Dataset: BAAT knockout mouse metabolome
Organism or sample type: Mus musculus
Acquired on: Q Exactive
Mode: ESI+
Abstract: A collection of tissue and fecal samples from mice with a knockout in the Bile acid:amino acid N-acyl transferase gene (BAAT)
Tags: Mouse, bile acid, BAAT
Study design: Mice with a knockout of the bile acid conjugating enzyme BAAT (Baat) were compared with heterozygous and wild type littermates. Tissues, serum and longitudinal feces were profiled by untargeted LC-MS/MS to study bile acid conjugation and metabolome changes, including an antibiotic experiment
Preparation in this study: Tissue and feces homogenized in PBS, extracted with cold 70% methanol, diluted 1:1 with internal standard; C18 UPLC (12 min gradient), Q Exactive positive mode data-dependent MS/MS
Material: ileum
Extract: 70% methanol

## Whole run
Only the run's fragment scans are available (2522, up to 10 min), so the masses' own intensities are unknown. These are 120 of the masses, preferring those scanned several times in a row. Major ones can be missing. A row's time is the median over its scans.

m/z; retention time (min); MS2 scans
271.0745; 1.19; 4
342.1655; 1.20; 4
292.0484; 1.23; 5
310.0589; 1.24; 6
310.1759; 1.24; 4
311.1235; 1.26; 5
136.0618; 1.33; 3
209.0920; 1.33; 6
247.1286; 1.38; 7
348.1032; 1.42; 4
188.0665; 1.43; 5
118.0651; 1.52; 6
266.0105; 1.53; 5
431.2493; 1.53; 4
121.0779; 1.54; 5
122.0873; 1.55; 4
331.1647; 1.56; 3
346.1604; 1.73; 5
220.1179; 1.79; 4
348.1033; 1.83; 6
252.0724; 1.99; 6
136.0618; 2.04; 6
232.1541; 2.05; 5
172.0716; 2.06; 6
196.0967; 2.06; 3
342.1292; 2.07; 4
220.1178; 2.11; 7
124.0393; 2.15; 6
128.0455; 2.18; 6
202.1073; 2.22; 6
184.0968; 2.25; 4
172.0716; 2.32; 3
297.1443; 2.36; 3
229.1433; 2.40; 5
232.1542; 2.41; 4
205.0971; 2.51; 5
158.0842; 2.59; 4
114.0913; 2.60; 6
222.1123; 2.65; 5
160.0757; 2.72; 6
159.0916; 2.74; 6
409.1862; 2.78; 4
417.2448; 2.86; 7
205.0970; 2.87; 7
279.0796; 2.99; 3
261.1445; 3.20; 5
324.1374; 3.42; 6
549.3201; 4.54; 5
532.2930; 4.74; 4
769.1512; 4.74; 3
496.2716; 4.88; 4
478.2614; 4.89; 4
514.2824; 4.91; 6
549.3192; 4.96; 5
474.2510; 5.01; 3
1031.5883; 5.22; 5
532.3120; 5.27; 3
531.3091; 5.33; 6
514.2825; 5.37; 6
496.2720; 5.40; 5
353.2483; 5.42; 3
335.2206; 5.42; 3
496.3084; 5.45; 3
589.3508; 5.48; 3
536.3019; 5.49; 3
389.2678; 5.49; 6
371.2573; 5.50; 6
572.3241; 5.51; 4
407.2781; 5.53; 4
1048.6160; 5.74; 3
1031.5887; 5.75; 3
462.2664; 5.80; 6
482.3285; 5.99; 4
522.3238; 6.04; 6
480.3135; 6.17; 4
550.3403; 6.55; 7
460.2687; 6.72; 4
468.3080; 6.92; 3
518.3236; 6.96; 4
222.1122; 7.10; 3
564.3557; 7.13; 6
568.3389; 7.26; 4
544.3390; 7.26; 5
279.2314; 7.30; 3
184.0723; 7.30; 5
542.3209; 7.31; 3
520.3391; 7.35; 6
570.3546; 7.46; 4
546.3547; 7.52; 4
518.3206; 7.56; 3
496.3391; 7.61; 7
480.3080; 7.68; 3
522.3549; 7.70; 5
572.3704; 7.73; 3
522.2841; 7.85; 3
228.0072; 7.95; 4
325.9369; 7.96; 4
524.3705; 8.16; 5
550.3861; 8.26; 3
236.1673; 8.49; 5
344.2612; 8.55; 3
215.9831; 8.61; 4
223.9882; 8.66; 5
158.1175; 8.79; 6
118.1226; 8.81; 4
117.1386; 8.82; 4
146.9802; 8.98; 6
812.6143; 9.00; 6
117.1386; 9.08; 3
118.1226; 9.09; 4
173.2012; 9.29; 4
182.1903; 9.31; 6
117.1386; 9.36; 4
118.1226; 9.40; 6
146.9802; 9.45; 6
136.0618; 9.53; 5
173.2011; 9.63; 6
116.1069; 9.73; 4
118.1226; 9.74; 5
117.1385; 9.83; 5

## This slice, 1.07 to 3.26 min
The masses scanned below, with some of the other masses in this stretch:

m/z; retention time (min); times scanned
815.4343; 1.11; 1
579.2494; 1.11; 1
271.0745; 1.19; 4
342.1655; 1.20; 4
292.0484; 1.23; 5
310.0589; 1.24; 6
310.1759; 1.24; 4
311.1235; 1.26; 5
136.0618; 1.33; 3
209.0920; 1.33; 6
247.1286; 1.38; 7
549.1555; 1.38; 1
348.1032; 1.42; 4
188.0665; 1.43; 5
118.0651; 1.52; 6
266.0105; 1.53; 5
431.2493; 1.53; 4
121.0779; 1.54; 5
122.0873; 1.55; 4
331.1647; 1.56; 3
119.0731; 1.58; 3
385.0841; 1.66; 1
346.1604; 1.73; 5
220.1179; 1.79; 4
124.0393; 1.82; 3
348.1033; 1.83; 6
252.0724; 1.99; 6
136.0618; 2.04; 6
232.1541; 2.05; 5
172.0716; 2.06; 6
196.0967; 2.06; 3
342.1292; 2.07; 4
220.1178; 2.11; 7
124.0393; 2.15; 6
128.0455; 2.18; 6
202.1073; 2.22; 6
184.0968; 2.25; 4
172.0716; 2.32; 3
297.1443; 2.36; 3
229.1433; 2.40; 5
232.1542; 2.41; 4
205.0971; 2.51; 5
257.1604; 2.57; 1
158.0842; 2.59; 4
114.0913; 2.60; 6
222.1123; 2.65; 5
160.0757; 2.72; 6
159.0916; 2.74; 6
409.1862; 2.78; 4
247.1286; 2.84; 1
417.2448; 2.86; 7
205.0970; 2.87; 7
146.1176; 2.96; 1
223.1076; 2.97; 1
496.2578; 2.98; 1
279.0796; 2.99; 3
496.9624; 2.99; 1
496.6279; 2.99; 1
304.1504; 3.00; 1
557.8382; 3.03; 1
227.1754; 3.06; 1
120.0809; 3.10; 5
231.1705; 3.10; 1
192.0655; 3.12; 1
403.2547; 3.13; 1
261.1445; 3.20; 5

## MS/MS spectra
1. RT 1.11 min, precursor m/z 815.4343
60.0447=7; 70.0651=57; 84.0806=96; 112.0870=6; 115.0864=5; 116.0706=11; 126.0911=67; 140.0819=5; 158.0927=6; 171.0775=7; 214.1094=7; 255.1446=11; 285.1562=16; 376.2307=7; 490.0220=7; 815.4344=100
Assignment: Fragments with one fitting formula: 158.0927 C6H12N3O2+, 140.0819 C6H10N3O+, 126.0911 C7H12NO+, 116.0706 C5H10NO2+, 115.0864 C5H11N2O+, 112.0870 C5H10N3+, 84.0806 C5H10N+, 70.0651 C4H8N+, 60.0447 C2H6NO+. Commonly read as 84.0806 (lysine or pipecolate immonium), 70.0651 (proline immonium), though other structures fit.

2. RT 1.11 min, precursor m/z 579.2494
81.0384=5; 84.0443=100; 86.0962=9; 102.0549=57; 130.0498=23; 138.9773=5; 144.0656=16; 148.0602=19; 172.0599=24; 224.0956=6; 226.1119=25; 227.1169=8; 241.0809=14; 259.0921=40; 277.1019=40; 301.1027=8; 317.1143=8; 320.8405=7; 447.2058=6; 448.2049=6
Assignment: Fragments with one fitting formula: 148.0602 C5H10NO4+, 144.0656 C6H10NO3+, 130.0498 C5H8NO3+, 102.0549 C4H8NO2+, 86.0962 C5H12N+, 84.0443 C4H6NO+. Commonly read as 84.0443 (glutamate or glutamine fragment), though other structures fit.

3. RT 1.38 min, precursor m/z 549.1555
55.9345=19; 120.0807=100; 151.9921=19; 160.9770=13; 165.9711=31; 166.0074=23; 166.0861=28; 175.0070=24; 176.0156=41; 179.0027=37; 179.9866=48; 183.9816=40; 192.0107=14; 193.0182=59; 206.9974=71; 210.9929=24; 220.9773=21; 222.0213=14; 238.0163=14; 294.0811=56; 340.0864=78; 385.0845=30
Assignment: Fragments with one fitting formula: 120.0807 C8H10N+. Commonly read as 120.0807 (phenylalanine immonium), though other structures fit.

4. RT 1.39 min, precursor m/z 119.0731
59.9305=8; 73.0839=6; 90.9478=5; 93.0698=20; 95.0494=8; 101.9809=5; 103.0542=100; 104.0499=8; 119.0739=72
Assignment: Fragments with one fitting formula: 104.0499 C7H6N+, 103.0542 C8H7+.

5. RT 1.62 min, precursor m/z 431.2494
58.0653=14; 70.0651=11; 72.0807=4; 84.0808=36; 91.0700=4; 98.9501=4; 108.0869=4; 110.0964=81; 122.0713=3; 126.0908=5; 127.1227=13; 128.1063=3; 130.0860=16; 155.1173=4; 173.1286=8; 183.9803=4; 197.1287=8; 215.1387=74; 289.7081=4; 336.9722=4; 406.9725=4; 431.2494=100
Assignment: Fragments with one fitting formula: 173.1286 C8H17N2O2+, 155.1173 C8H15N2O+, 130.0860 C6H12NO2+, 127.1227 C7H15N2+, 126.0908 C7H12NO+, 110.0964 C7H12N+, 84.0808 C5H10N+, 70.0651 C4H8N+, 58.0653 C3H8N+. Commonly read as 84.0808 (lysine or pipecolate immonium), though other structures fit. Formula candidates: C19H35N4O7+ 0.25.

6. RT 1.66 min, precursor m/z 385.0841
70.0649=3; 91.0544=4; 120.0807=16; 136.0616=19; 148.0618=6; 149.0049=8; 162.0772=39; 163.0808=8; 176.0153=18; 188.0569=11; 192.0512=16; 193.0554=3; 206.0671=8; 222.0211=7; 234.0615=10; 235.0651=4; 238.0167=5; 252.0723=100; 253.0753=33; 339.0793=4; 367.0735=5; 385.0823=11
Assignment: Fragments with one fitting formula: 162.0772 C7H8N5+, 148.0618 C6H6N5+, 136.0616 C5H6N5+, 120.0807 C8H10N+. Commonly read as 136.0616 (protonated adenine), 120.0807 (phenylalanine immonium), though other structures fit.

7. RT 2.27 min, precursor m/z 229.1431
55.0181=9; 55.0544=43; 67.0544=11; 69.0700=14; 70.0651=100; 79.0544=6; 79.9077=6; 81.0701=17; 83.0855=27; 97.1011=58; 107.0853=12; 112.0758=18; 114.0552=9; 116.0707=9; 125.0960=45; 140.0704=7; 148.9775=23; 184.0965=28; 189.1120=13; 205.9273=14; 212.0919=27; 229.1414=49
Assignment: Mass differences fit C5H8O4 to 97.1011, C6H10O4 to 83.0855. Fragments with one fitting formula: 125.0960 C8H13O+, 107.0853 C8H11+, 97.1011 C7H13+, 83.0855 C6H11+, 81.0701 C6H9+, 79.0544 C6H7+, 70.0651 C4H8N+, 69.0700 C5H9+, 67.0544 C5H7+, 55.0544 C4H7+, 55.0181 C3H3O+. Commonly read as 70.0651 (proline immonium), though other structures fit.

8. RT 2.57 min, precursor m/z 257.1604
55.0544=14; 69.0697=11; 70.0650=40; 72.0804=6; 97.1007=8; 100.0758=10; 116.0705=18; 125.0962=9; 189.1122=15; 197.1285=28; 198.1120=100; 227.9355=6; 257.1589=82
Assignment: Formula candidates: C11H21N4O3+ 0.81. The first would be C11H20N4O3 as [M+H]+. Under C11H21N4O3+: fragments: 198.1120 C10H16NO3+, 197.1285 C10H17N2O2+, 125.0962 C8H13O+, 116.0705 C5H10NO2+, 100.0758 C5H10NO+, 97.1007 C7H13+, 72.0804 C4H10N+, 70.0650 C4H8N+, 69.0697 C5H9+, 55.0544 C4H7+.

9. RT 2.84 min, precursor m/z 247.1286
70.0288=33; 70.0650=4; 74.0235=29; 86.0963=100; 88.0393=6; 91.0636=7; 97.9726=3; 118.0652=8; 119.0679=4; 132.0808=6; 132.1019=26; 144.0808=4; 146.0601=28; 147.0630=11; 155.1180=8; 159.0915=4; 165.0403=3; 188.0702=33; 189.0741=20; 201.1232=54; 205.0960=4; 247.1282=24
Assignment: Ion C10H19N2O5+, likely [M+H]+ of C10H18N2O5; structure open.
Peak formulas, by exact mass: 70.0288 = C3H4NO+; 74.0235 = C2H4NO2+; 86.0963 = C5H12N+; 88.0393 = C3H6NO2+; 118.0652 = C8H8N+; 132.0808 = C9H10N+; 132.1019 = C6H14NO2+; 146.0601 = C9H8NO+; 155.1180 = C8H15N2O+ loss of C2H4O4; 201.1232 = C9H17N2O3+ loss of CH2O2; 247.1282 = precursor
Possible structures for C10H18N2O5 [M+H]+ (probability): 43% beta-Aspartylleucine, CC(C)CC(NC(=O)CC(N)C(=O)O)C(=O)O; 3% Asp-Ile, CCC(C)C(NC(=O)C(N)CC(=O)O)C(=O)O; 54% something else

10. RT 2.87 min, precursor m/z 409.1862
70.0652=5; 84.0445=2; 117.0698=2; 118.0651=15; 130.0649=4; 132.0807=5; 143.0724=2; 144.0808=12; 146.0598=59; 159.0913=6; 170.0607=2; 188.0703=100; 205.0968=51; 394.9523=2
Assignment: Composition C22H25N4O4+; not identified further.
Peak formulas, by exact mass: 70.0652 = C4H8N+; 118.0651 = C8H8N+; 132.0807 = C9H10N+; 144.0808 = C10H10N+; 146.0598 = C9H8NO+; 159.0913 = C10H11N2+; 188.0703 = C11H10NO2+; 205.0968 = C11H13N2O2+

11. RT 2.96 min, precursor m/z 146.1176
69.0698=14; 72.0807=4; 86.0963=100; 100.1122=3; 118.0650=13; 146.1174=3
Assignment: Composition C7H16NO2+; not identified further. Class: Carboxylic acids and derivatives.
Peak formulas, by exact mass: 69.0698 = C5H9+ loss of C2H7NO2; 86.0963 = C5H12N+ loss of C2H4O2; 146.1174 = precursor

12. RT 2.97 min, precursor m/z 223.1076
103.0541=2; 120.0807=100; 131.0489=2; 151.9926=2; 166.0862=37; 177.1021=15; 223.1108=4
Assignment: Putatively Glycyl-L-phenylalanine (C11H14N2O3, [M+H]+): c1(CC(NC(=O)CN)C(=O)O)ccccc1.
Peak formulas, by exact mass: 103.0541 = C8H7+; 120.0807 = C8H10N+ phenylalanine immonium; 131.0489 = C9H7O+ loss of C2H8N2O2; 166.0862 = C9H12NO2+ from *NC(Cc1ccccc1)C(=O)O; 177.1021 = C10H13N2O+ loss of CH2O2

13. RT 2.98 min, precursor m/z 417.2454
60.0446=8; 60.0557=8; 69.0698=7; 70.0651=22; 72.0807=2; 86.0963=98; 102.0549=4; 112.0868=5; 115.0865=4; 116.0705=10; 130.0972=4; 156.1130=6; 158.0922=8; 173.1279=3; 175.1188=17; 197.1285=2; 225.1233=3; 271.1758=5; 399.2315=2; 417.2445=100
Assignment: Ion C17H33N6O6+, likely [M+H]+ of C17H32N6O6; structure open.
Peak formulas, by exact mass: 60.0446 = C2H6NO+; 69.0698 = C5H9+; 70.0651 = C4H8N+; 86.0963 = C5H12N+; 112.0868 = C5H10N3+; 115.0865 = C5H11N2O+; 116.0705 = C5H10NO2+; 156.1130 = C7H14N3O+; 158.0922 = C6H12N3O2+; 175.1188 = C6H15N4O2+; 271.1758 = C12H23N4O3+; 417.2445 = precursor

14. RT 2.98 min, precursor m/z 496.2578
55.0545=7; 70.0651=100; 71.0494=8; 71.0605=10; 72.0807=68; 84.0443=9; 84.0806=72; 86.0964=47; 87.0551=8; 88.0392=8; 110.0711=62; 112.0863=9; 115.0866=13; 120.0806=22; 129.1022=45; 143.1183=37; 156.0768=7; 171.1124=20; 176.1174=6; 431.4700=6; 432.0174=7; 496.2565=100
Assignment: Fragments with one fitting formula: 171.1124 C8H15N2O2+, 156.0768 C6H10N3O2+, 143.1183 C7H15N2O+, 129.1022 C6H13N2O+, 120.0806 C8H10N+, 115.0866 C5H11N2O+, 112.0863 C5H10N3+, 110.0711 C5H8N3+, 88.0392 C3H6NO2+, 87.0551 C3H7N2O+, 86.0964 C5H12N+, 84.0806 C5H10N+, 84.0443 C4H6NO+, 72.0807 C4H10N+, 71.0605 C3H7N2+, 71.0494 C4H7O+, 70.0651 C4H8N+, 55.0545 C4H7+. Commonly read as 120.0806 (phenylalanine immonium), 110.0711 (histidine immonium), 86.0964 (leucine or isoleucine immonium), though other structures fit.

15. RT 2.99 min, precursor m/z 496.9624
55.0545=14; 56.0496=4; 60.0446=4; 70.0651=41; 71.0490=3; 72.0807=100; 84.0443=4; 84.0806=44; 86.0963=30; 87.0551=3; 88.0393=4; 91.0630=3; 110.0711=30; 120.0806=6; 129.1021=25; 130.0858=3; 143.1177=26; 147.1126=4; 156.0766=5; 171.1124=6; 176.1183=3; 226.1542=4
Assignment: Fragments with one fitting formula: 171.1124 C8H15N2O2+, 143.1177 C7H15N2O+, 129.1021 C6H13N2O+, 120.0806 C8H10N+, 110.0711 C5H8N3+, 86.0963 C5H12N+, 84.0806 C5H10N+, 72.0807 C4H10N+, 70.0651 C4H8N+, 55.0545 C4H7+. Commonly read as 110.0711 (histidine immonium), 86.0963 (leucine or isoleucine immonium), 84.0806 (lysine or pipecolate immonium), though other structures fit.

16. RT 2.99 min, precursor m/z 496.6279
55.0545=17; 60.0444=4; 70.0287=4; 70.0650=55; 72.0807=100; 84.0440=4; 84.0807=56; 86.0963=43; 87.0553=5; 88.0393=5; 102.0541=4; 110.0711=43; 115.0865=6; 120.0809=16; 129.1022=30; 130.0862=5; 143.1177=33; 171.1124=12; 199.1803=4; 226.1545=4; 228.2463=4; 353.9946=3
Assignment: Fragments with one fitting formula: 171.1124 C8H15N2O2+, 143.1177 C7H15N2O+, 129.1022 C6H13N2O+, 120.0809 C8H10N+, 115.0865 C5H11N2O+, 110.0711 C5H8N3+, 87.0553 C3H7N2O+, 86.0963 C5H12N+, 84.0807 C5H10N+, 72.0807 C4H10N+, 70.0650 C4H8N+, 55.0545 C4H7+. Commonly read as 120.0809 (phenylalanine immonium), 110.0711 (histidine immonium), 86.0963 (leucine or isoleucine immonium), though other structures fit.

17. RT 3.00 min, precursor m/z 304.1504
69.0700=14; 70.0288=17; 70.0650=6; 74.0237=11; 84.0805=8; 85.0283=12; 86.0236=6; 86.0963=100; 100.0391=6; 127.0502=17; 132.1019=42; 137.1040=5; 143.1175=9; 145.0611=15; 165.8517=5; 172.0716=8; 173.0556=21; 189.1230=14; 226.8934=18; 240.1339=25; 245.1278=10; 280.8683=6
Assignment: Ion C12H22N3O6+, likely [M+H]+ of C12H21N3O6; structure open.
Peak formulas, by exact mass: 69.0700 = C5H9+; 70.0288 = C3H4NO+; 70.0650 = C4H8N+; 74.0237 = C2H4NO2+; 84.0805 = C5H10N+; 85.0283 = C4H5O2+; 86.0236 = C3H4NO2+; 86.0963 = C5H12N+; 100.0391 = C4H6NO2+; 127.0502 = C5H7N2O2+; 132.1019 = C6H14NO2+; 143.1175 = C7H15N2O+; 145.0611 = C5H9N2O3+; 172.0716 = C6H10N3O3+; 173.0556 = C6H9N2O4+; 189.1230 = C8H17N2O3+; 240.1339 = C11H18N3O3+ loss of CH2O2 + H2O
Possible structures for C12H21N3O6 [M+H]+ (probability): 16% Asp-Gly-Leu, CC(C)CC(NC(=O)CNC(=O)C(N)CC(=O)O)C(=O)O; 9% Asp-Gly-Ile, CCC(C)C(NC(=O)CNC(=O)C(N)CC(=O)O)C(=O)O; 75% something else

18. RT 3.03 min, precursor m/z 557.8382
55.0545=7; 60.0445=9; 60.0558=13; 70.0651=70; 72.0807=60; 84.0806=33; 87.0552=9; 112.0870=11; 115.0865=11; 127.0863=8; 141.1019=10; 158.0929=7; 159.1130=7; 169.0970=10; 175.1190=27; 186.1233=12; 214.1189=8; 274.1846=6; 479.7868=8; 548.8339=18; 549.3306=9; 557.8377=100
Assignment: Fragments with one fitting formula: 169.0970 C8H13N2O2+, 159.1130 C7H15N2O2+, 141.1019 C7H13N2O+, 127.0863 C6H11N2O+, 115.0865 C5H11N2O+, 112.0870 C5H10N3+, 87.0552 C3H7N2O+, 84.0806 C5H10N+, 72.0807 C4H10N+, 70.0651 C4H8N+, 60.0445 C2H6NO+, 55.0545 C4H7+. Commonly read as 84.0806 (lysine or pipecolate immonium), 70.0651 (proline immonium), though other structures fit.

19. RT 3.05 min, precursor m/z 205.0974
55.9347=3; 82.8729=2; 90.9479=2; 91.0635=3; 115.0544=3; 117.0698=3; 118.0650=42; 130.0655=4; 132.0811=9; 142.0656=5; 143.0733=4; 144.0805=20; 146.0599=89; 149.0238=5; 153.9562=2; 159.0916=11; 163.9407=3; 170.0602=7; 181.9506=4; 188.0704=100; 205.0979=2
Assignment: [M+H]+ of Tryptophan (C11H12N2O2); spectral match. NC(Cc1c[nH]c2ccccc12)C(=O)O.
Peak formulas, by exact mass: 115.0544 = C9H7+ loss of C2H6N2O2; 117.0698 = C9H9+ loss of C2H4N2O2; 118.0650 = C8H8N+ from *c1c[nH]c2ccccc12; 130.0655 = C9H8N+ indolylmethyl (quinolinium); 132.0811 = C9H10N+ from *Cc1c[nH]c2ccccc12; 142.0656 = C10H8N+ loss of CH5NO2; 144.0805 = C10H10N+ loss of CH3NO2; 146.0599 = C9H8NO+ loss of C2H5NO; 159.0916 = C10H11N2+ tryptophan immonium; 170.0602 = C11H8NO+ loss of H2O + NH3; 188.0704 = C11H10NO2+ loss of NH3; 205.0979 = precursor

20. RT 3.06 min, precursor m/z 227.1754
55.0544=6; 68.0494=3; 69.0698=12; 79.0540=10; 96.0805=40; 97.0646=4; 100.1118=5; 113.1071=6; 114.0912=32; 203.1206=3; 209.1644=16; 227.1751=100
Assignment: Composition C12H23N2O2+; not identified further.
Peak formulas, by exact mass: 55.0544 = C4H7+; 68.0494 = C4H6N+; 69.0698 = C5H9+; 79.0540 = C6H7+; 96.0805 = C6H10N+; 97.0646 = C6H9O+; 100.1118 = C6H14N+; 113.1071 = C6H13N2+; 114.0912 = C6H12NO+; 209.1644 = C12H21N2O+ loss of H2O; 227.1751 = precursor

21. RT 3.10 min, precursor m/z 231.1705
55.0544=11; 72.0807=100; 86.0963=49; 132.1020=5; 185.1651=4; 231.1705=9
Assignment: Putatively ValylIsoleucine (C11H22N2O3, [M+H]+): C(=O)(NC(C(=O)O)C(C)CC)C(N)C(C)C Isomers are not excluded.
Peak formulas, by exact mass: 55.0544 = C4H7+; 72.0807 = C4H10N+; 86.0963 = C5H12N+; 132.1020 = C6H14NO2+ loss of C5H9NO; 185.1651 = C10H21N2O+ loss of CH2O2; 231.1705 = precursor

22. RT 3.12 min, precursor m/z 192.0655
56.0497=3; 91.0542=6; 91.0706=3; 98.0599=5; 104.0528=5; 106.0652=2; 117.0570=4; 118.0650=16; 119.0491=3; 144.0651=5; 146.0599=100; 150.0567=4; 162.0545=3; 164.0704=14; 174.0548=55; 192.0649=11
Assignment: Composition C10H10NO3+; not identified further.
Peak formulas, by exact mass: 91.0542 = C7H7+; 118.0650 = C8H8N+ loss of C2H2O3; 146.0599 = C9H8NO+ loss of CH2O2; 164.0704 = C9H10NO2+ loss of CO; 174.0548 = C10H8NO2+ loss of H2O; 192.0649 = precursor

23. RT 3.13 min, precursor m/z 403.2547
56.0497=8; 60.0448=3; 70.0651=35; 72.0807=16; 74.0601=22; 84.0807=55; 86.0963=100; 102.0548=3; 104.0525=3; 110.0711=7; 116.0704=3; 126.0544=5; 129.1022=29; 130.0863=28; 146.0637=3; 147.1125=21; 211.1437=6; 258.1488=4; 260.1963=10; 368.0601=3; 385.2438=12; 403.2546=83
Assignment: Ion C18H35N4O6+, likely [M+H]+ of C18H34N4O6; structure open.
Peak formulas, by exact mass: 56.0497 = C3H6N+; 70.0651 = C4H8N+; 72.0807 = C4H10N+; 74.0601 = C3H8NO+; 84.0807 = C5H10N+; 86.0963 = C5H12N+; 110.0711 = C5H8N3+; 126.0544 = C6H8NO2+; 129.1022 = C6H13N2O+; 130.0863 = C6H12NO2+; 147.1125 = C6H15N2O2+; 211.1437 = C11H19N2O2+; 260.1963 = C12H26N3O3+; 385.2438 = C18H33N4O5+ loss of H2O; 403.2546 = precursor

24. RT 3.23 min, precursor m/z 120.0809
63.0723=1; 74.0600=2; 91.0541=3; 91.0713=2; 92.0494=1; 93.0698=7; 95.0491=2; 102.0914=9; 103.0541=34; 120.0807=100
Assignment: Composition C8H10N+; not identified further.
Peak formulas, by exact mass: 91.0541 = C7H7+ loss of CH3N; 92.0494 = C6H6N+ loss of C2H4; 93.0698 = C7H9+ loss of HCN; 103.0541 = C8H7+ loss of NH3; 120.0807 = precursor

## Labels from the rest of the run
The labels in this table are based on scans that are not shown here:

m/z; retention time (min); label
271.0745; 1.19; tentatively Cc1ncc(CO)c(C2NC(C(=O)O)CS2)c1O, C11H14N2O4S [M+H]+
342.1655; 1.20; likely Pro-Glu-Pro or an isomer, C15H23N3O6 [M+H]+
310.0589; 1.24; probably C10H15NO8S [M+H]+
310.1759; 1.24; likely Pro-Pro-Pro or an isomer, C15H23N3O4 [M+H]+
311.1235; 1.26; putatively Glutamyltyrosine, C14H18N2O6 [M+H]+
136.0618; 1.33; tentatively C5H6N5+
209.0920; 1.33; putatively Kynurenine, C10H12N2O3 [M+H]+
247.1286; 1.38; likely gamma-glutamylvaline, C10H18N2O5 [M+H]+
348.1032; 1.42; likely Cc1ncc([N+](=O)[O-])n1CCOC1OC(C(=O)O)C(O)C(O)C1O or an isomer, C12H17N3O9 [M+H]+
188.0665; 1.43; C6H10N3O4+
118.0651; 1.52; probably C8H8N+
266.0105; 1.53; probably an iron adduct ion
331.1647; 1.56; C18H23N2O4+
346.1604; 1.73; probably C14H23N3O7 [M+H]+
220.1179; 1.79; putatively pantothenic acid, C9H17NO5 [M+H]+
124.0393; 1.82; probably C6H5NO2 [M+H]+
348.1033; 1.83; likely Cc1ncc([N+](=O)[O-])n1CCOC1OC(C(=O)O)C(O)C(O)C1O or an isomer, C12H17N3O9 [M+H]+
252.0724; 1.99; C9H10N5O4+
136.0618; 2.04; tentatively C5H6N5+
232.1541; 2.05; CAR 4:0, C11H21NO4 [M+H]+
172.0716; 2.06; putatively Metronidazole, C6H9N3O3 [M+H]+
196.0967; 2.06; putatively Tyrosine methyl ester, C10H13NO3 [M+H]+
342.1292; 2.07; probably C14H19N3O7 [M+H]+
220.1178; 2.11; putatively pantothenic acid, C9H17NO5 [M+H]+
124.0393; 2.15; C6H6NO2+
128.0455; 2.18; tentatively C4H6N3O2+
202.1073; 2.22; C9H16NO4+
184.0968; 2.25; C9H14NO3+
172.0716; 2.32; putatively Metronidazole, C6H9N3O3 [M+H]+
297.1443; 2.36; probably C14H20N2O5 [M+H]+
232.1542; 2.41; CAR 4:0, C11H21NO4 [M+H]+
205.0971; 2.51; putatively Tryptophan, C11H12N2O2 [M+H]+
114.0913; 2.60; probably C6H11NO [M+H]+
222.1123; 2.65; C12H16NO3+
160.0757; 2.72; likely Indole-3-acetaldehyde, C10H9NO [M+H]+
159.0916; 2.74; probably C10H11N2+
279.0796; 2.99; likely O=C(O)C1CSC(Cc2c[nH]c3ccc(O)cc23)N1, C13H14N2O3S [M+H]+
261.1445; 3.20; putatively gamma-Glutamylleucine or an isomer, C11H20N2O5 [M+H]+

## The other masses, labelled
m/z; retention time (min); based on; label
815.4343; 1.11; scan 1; unassigned
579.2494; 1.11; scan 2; unassigned
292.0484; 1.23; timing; probably [M+H-H2O]+ of the molecule that gives 310.0589 (C10H15NO8S)
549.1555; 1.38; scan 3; unassigned
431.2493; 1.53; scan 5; unassigned
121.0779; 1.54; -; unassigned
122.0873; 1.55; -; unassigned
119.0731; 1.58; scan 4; unassigned
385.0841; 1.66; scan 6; unassigned
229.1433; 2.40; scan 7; unassigned
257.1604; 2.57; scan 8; unassigned
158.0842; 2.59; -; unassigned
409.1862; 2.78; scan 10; C22H25N4O4+
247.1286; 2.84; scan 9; probably C10H18N2O5 [M+H]+
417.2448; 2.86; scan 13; probably C17H32N6O6 [M+H]+
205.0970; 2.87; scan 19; putatively Tryptophan, C11H12N2O2 [M+H]+
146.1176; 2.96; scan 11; C7H16NO2+
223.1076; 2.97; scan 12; putatively Glycyl-L-phenylalanine, C11H14N2O3 [M+H]+
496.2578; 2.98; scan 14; unassigned
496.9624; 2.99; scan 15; unassigned
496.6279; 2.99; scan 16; unassigned
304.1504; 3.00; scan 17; probably C12H21N3O6 [M+H]+
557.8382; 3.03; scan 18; unassigned
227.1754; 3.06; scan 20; C12H23N2O2+
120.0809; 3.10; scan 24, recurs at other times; C8H10N+ (perhaps background, or a peak's tail)
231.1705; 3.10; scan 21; putatively ValylIsoleucine or an isomer, C11H22N2O3 [M+H]+
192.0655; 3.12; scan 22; C10H10NO3+
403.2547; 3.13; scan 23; probably C18H34N4O6 [M+H]+

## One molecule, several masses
- At 1.24 min, 2 masses probably come from one molecule, C10H15NO8S: 310.0589 [M+H]+ and 292.0484 [M+H-H2O]+.